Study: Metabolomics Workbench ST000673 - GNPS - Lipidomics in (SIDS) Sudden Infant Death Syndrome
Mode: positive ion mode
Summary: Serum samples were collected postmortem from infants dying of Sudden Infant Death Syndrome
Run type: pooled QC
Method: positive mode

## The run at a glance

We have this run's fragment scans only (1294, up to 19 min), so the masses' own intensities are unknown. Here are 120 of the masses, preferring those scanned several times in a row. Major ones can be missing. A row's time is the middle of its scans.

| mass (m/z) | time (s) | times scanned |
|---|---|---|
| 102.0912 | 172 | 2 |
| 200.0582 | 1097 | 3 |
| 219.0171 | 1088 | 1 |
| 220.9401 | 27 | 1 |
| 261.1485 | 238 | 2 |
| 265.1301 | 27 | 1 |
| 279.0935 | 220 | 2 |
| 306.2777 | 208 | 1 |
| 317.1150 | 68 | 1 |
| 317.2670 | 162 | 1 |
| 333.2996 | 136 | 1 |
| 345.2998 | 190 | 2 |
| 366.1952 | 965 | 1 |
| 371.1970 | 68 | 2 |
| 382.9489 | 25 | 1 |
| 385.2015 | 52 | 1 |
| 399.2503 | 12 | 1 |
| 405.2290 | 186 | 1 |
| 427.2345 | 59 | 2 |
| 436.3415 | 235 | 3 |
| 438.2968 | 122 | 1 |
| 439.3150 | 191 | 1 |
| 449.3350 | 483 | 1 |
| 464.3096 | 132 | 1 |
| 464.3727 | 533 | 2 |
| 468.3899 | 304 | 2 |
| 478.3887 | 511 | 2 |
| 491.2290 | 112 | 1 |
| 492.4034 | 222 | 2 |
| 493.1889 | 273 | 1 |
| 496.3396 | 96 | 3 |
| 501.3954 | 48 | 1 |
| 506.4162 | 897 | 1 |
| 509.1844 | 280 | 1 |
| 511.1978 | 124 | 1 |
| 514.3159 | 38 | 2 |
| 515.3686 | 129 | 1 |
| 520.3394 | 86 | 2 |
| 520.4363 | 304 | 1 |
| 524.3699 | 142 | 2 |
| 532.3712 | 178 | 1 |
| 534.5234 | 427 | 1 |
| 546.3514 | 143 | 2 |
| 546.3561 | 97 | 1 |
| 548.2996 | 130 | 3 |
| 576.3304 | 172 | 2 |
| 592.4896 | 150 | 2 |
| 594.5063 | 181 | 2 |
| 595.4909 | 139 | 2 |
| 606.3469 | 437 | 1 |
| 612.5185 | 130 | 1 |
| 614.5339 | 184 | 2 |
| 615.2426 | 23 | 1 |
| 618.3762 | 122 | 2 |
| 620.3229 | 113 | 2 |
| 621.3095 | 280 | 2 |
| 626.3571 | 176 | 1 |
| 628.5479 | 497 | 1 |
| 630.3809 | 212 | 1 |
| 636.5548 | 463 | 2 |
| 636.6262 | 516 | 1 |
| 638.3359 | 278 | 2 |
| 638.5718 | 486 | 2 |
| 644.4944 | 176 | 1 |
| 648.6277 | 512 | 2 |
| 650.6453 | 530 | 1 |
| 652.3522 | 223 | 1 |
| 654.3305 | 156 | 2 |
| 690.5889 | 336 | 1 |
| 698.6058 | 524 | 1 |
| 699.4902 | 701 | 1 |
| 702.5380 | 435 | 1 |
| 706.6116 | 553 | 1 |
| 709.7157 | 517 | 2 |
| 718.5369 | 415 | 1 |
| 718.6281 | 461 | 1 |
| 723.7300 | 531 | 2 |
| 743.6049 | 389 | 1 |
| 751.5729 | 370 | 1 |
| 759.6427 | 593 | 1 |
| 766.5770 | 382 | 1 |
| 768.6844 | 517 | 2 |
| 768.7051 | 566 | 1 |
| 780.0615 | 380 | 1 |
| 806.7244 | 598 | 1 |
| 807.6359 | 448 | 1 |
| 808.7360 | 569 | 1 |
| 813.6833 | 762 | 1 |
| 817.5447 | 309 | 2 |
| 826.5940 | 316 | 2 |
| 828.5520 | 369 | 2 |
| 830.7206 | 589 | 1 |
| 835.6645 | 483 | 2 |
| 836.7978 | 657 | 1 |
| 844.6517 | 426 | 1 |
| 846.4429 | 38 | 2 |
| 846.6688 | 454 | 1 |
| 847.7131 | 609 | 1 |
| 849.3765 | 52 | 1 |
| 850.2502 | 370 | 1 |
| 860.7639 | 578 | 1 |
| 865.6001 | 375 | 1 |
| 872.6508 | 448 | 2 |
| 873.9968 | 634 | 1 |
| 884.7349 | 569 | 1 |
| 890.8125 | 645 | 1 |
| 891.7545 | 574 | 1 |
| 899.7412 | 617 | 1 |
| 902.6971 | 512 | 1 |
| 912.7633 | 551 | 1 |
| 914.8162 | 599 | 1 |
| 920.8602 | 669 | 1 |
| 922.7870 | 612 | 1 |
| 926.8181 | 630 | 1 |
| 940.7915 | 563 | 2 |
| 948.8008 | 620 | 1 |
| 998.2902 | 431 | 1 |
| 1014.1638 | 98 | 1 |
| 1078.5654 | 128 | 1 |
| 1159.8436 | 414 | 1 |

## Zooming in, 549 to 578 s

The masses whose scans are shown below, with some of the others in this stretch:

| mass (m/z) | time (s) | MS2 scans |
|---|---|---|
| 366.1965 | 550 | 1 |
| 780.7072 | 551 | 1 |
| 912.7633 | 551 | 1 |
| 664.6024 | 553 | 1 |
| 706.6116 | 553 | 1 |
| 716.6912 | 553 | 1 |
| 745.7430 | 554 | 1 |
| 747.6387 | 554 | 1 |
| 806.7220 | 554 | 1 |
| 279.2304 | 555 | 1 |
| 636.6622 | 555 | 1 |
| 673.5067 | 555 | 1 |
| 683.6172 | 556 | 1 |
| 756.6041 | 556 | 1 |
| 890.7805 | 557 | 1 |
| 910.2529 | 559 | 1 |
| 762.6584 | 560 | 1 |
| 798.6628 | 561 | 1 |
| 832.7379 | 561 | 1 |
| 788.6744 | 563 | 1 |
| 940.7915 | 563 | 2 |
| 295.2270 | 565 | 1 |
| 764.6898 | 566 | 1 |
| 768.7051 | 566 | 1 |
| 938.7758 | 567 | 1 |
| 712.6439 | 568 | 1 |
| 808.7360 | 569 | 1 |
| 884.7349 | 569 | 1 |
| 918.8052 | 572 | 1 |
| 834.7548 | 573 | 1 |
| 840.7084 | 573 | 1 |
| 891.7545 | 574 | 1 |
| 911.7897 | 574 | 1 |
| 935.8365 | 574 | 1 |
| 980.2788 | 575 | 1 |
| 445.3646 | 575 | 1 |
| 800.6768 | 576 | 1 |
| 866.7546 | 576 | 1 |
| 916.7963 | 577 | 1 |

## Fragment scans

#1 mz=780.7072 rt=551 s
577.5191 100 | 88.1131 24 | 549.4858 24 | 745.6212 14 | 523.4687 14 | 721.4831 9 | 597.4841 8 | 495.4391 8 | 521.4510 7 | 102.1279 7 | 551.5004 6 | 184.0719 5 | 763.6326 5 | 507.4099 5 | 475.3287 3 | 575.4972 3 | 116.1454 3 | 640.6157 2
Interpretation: Ion formula C48H94NO6+; adduct and structure open. Class: Glycerolipids.
Peaks:
- 495.4391 C31H59O4+
- 549.4858 C35H65O4+
- 577.5191 C37H69O4+

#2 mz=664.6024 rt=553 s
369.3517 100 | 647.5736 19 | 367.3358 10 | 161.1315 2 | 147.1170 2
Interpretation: cholesteryl ester; CE 18:3; C45H74O2; [M+NH4]+.
Peaks:
- 367.3358 C27H43+
- 369.3517 C27H45+
- 647.5736 C45H75O2+

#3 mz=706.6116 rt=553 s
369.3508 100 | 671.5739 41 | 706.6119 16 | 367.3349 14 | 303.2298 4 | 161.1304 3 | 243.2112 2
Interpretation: Lipid CE 20:4;O (C47H76O3, [M+NH4]+); chains and positions are not fixed.
Peaks:
- 367.3349 C27H43+
- 369.3508 C27H45+
- 671.5739 C47H75O2+
- 706.6119 C47H80NO3+ (precursor)

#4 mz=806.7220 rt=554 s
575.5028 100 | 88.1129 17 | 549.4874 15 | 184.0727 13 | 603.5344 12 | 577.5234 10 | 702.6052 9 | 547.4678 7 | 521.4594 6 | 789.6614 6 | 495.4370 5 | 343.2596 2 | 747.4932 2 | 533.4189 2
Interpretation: Ion C50H96NO6+, likely [M+NH4]+ of C50H92O6; structure open.
Peaks:
- 521.4594 C33H61O4+
- 549.4874 C35H65O4+
- 575.5028 C37H67O4+
- 577.5234 C37H69O4+
- 603.5344 C39H71O4+

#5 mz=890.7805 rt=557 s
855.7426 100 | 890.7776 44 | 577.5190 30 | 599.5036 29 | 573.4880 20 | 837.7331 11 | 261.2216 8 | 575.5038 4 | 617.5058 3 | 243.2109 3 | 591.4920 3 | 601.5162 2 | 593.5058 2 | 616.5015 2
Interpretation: Ion C55H104NO7+, likely [M+NH4]+ of C55H100O7; structure open.
Peaks:
- 261.2216 C18H29O+
- 573.4880 C37H65O4+
- 577.5190 C37H69O4+
- 837.7331 C55H97O5+
- 855.7426 C55H99O6+
- 890.7776 C55H104NO7+ (precursor)

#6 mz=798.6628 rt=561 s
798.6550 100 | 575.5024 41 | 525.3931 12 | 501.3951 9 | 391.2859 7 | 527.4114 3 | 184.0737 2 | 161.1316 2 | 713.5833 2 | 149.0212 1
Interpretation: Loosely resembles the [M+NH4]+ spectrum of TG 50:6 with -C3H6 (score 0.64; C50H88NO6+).

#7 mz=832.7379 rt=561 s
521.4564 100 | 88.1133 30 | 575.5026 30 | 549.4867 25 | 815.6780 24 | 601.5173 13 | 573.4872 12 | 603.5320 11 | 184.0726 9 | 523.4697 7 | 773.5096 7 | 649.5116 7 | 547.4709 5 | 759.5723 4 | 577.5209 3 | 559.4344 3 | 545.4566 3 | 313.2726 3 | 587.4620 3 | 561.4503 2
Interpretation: Ion formula C52H98NO6+; adduct and structure open.
Peaks:
- 521.4564 C33H61O4+
- 523.4697 C33H63O4+
- 547.4709 C35H63O4+
- 549.4867 C35H65O4+
- 573.4872 C37H65O4+
- 575.5026 C37H67O4+
- 601.5173 C39H69O4+
- 603.5320 C39H71O4+

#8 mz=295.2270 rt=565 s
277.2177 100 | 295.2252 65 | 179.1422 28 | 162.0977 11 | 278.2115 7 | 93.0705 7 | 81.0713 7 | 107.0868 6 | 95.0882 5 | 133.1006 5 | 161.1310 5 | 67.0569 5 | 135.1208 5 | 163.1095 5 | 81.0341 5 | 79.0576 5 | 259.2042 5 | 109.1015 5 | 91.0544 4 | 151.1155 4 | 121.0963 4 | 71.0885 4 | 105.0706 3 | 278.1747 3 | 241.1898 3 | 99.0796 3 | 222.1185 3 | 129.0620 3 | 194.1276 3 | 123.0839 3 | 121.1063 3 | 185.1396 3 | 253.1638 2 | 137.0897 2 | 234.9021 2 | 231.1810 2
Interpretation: Tentatively the lipid FA 18:3;O (C18H30O3, [M+H]+).
Peaks:
- 81.0341 C5H5O+
- 91.0544 C7H7+
- 93.0705 C7H9+
- 107.0868 C8H11+
- 109.1015 C8H13+
- 133.1006 C10H13+
- 179.1422 C12H19O+
- 277.2177 C18H29O2+
- 295.2252 C18H31O3+ (precursor)

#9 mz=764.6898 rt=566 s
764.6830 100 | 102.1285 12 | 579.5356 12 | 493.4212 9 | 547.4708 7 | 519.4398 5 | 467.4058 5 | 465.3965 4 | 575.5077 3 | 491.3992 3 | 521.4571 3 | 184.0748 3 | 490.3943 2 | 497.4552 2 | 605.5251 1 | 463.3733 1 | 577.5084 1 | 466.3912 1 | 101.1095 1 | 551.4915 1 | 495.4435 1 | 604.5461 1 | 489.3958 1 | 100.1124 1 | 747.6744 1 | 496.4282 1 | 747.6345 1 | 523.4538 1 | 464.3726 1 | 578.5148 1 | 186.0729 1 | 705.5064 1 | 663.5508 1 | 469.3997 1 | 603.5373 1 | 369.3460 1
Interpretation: Small ions: 102.1285 C6H16N+, 100.1124 C6H14N+.

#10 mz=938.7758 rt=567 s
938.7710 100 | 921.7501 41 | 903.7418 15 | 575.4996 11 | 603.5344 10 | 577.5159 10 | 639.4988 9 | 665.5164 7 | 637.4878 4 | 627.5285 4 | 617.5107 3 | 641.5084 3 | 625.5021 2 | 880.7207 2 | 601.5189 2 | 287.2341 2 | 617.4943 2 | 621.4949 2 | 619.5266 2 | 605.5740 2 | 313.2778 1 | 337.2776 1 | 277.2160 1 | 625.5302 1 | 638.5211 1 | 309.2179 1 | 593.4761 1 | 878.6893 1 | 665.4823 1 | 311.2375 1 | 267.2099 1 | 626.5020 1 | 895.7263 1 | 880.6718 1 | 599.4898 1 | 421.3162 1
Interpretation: Losses from the precursor: NH3 to 921.7501, H2O + NH3 to 903.7418.

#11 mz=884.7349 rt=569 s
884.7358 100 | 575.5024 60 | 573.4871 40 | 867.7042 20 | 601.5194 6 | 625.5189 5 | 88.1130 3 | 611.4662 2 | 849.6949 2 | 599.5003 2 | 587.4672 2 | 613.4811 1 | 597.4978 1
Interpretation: Ion formula probably C55H98NO7+.
Peaks:
- 573.4871 C37H65O4+
- 575.5024 C37H67O4+
- 601.5194 C39H69O4+
- 625.5189 C41H69O4+
- 867.7042 C55H95O7+
- 884.7358 C55H98NO7+ (precursor)

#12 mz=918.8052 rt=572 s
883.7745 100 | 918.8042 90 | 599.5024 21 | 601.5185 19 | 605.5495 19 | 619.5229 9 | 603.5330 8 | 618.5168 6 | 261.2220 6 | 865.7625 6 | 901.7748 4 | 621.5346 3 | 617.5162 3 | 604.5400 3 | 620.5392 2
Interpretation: Losses from the precursor: H2O + NH3 to 883.7745. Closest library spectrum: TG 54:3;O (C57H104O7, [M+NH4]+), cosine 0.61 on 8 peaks; too weak to name it.

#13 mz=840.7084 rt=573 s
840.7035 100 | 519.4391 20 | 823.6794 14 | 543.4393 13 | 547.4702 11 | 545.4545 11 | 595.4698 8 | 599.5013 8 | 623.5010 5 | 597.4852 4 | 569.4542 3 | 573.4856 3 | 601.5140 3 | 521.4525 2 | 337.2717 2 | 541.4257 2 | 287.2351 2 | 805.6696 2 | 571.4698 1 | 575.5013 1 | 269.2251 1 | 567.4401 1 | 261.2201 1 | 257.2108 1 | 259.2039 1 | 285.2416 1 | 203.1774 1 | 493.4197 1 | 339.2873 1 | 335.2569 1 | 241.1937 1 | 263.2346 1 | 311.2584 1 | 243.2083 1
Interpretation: Lipid: TG 50:6 (C53H90O6, [M+NH4]+). Sum composition; the individual chains are not resolved.
Peaks:
- 257.2108 C15H29O3+
- 261.2201 C18H29O+
- 269.2251 C20H29+
- 285.2416 C17H33O3+
- 519.4391 C33H59O4+
- 541.4257 C35H57O4+
- 543.4393 C35H59O4+
- 545.4545 C35H61O4+
- 547.4702 C35H63O4+
- 567.4401 C37H59O4+
- 569.4542 C37H61O4+
- 571.4698 C37H63O4+
- 573.4856 C37H65O4+
- 575.5013 C37H67O4+
- 595.4698 C39H63O4+
- 597.4852 C39H65O4+
- 599.5013 C39H67O4+
- 623.5010 C41H67O4+
- 805.6696 C53H89O5+
- 823.6794 C53H91O6+
- 840.7035 C53H94NO6+ (precursor)

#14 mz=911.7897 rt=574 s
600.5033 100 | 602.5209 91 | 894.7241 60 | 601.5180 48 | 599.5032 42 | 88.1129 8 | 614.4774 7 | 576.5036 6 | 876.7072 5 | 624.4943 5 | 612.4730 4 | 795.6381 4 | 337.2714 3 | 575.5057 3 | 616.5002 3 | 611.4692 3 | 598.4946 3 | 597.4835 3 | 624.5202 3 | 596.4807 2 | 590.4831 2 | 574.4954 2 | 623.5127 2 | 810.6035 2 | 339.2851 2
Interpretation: Ion formula probably C58H104NO6+. What was isolated is the M+1 isotope of that ion.

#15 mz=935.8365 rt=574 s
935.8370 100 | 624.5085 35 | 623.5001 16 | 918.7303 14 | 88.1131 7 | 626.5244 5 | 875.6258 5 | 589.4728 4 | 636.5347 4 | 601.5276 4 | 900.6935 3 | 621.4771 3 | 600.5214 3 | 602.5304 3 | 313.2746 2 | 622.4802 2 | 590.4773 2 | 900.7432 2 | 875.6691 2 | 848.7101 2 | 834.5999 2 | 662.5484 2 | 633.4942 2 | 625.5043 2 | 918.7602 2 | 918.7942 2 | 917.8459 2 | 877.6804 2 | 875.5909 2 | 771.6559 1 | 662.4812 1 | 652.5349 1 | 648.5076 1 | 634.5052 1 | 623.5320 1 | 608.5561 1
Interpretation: Ion formula probably C57H111N2O7+. This ion alone may not settle the call.
Peaks:
- 88.1131 C5H14N+
- 313.2746 C19H37O3+
- 600.5214 C35H70NO6+
- 623.5001 C36H67N2O6+
- 624.5085 C36H68N2O6+•
- 636.5347 C39H72O6+•
- 935.8370 C57H111N2O7+ (precursor)

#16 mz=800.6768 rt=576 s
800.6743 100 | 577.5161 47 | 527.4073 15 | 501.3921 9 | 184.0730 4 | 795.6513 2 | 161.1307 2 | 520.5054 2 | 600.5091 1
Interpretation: Ion formula probably C50H90NO6+.
Peaks:
- 501.3921 C32H53O4+
- 527.4073 C34H55O4+
- 577.5161 C37H69O4+
- 800.6743 C50H90NO6+ (precursor)

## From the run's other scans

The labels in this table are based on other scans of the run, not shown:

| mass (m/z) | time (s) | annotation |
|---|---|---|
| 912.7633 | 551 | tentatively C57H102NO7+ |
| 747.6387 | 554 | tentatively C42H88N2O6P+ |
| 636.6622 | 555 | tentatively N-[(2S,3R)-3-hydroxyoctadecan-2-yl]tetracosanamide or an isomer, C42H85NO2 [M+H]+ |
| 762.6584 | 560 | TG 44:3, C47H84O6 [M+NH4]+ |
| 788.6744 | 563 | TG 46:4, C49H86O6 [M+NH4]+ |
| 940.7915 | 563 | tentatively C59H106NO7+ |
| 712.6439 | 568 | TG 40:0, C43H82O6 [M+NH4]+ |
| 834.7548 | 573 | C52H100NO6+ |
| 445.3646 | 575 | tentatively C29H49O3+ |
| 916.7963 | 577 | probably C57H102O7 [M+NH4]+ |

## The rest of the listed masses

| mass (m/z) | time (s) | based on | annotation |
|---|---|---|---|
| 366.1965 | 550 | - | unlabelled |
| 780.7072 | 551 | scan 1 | C48H94NO6+ |
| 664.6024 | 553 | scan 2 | CE 18:3, C45H74O2 [M+NH4]+ |
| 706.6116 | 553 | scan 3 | CE 20:4;O, C47H76O3 [M+NH4]+ |
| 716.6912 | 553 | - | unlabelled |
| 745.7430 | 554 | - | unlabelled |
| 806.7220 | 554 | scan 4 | probably C50H92O6 [M+NH4]+ |
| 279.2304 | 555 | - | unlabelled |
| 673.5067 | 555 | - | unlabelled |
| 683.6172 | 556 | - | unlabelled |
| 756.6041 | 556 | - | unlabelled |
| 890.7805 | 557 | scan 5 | probably C55H100O7 [M+NH4]+ |
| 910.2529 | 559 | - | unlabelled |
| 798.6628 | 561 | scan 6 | unlabelled |
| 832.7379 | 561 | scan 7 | C52H98NO6+ |
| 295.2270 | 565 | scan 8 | tentatively FA 18:3;O, C18H30O3 [M+H]+ |
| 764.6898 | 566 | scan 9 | unlabelled |
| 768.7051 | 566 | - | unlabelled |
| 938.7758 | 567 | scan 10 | unlabelled |
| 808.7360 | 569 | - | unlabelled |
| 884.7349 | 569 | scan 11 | tentatively C55H98NO7+ |
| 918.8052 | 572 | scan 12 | unlabelled |
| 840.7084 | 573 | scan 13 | TG 50:6, C53H90O6 [M+NH4]+ |
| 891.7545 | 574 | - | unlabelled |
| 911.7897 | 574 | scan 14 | perhaps an isotope peak of C58H104NO6+ |
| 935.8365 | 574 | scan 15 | tentatively C57H111N2O7+ |
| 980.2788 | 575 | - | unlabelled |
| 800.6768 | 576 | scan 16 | tentatively C50H90NO6+ |
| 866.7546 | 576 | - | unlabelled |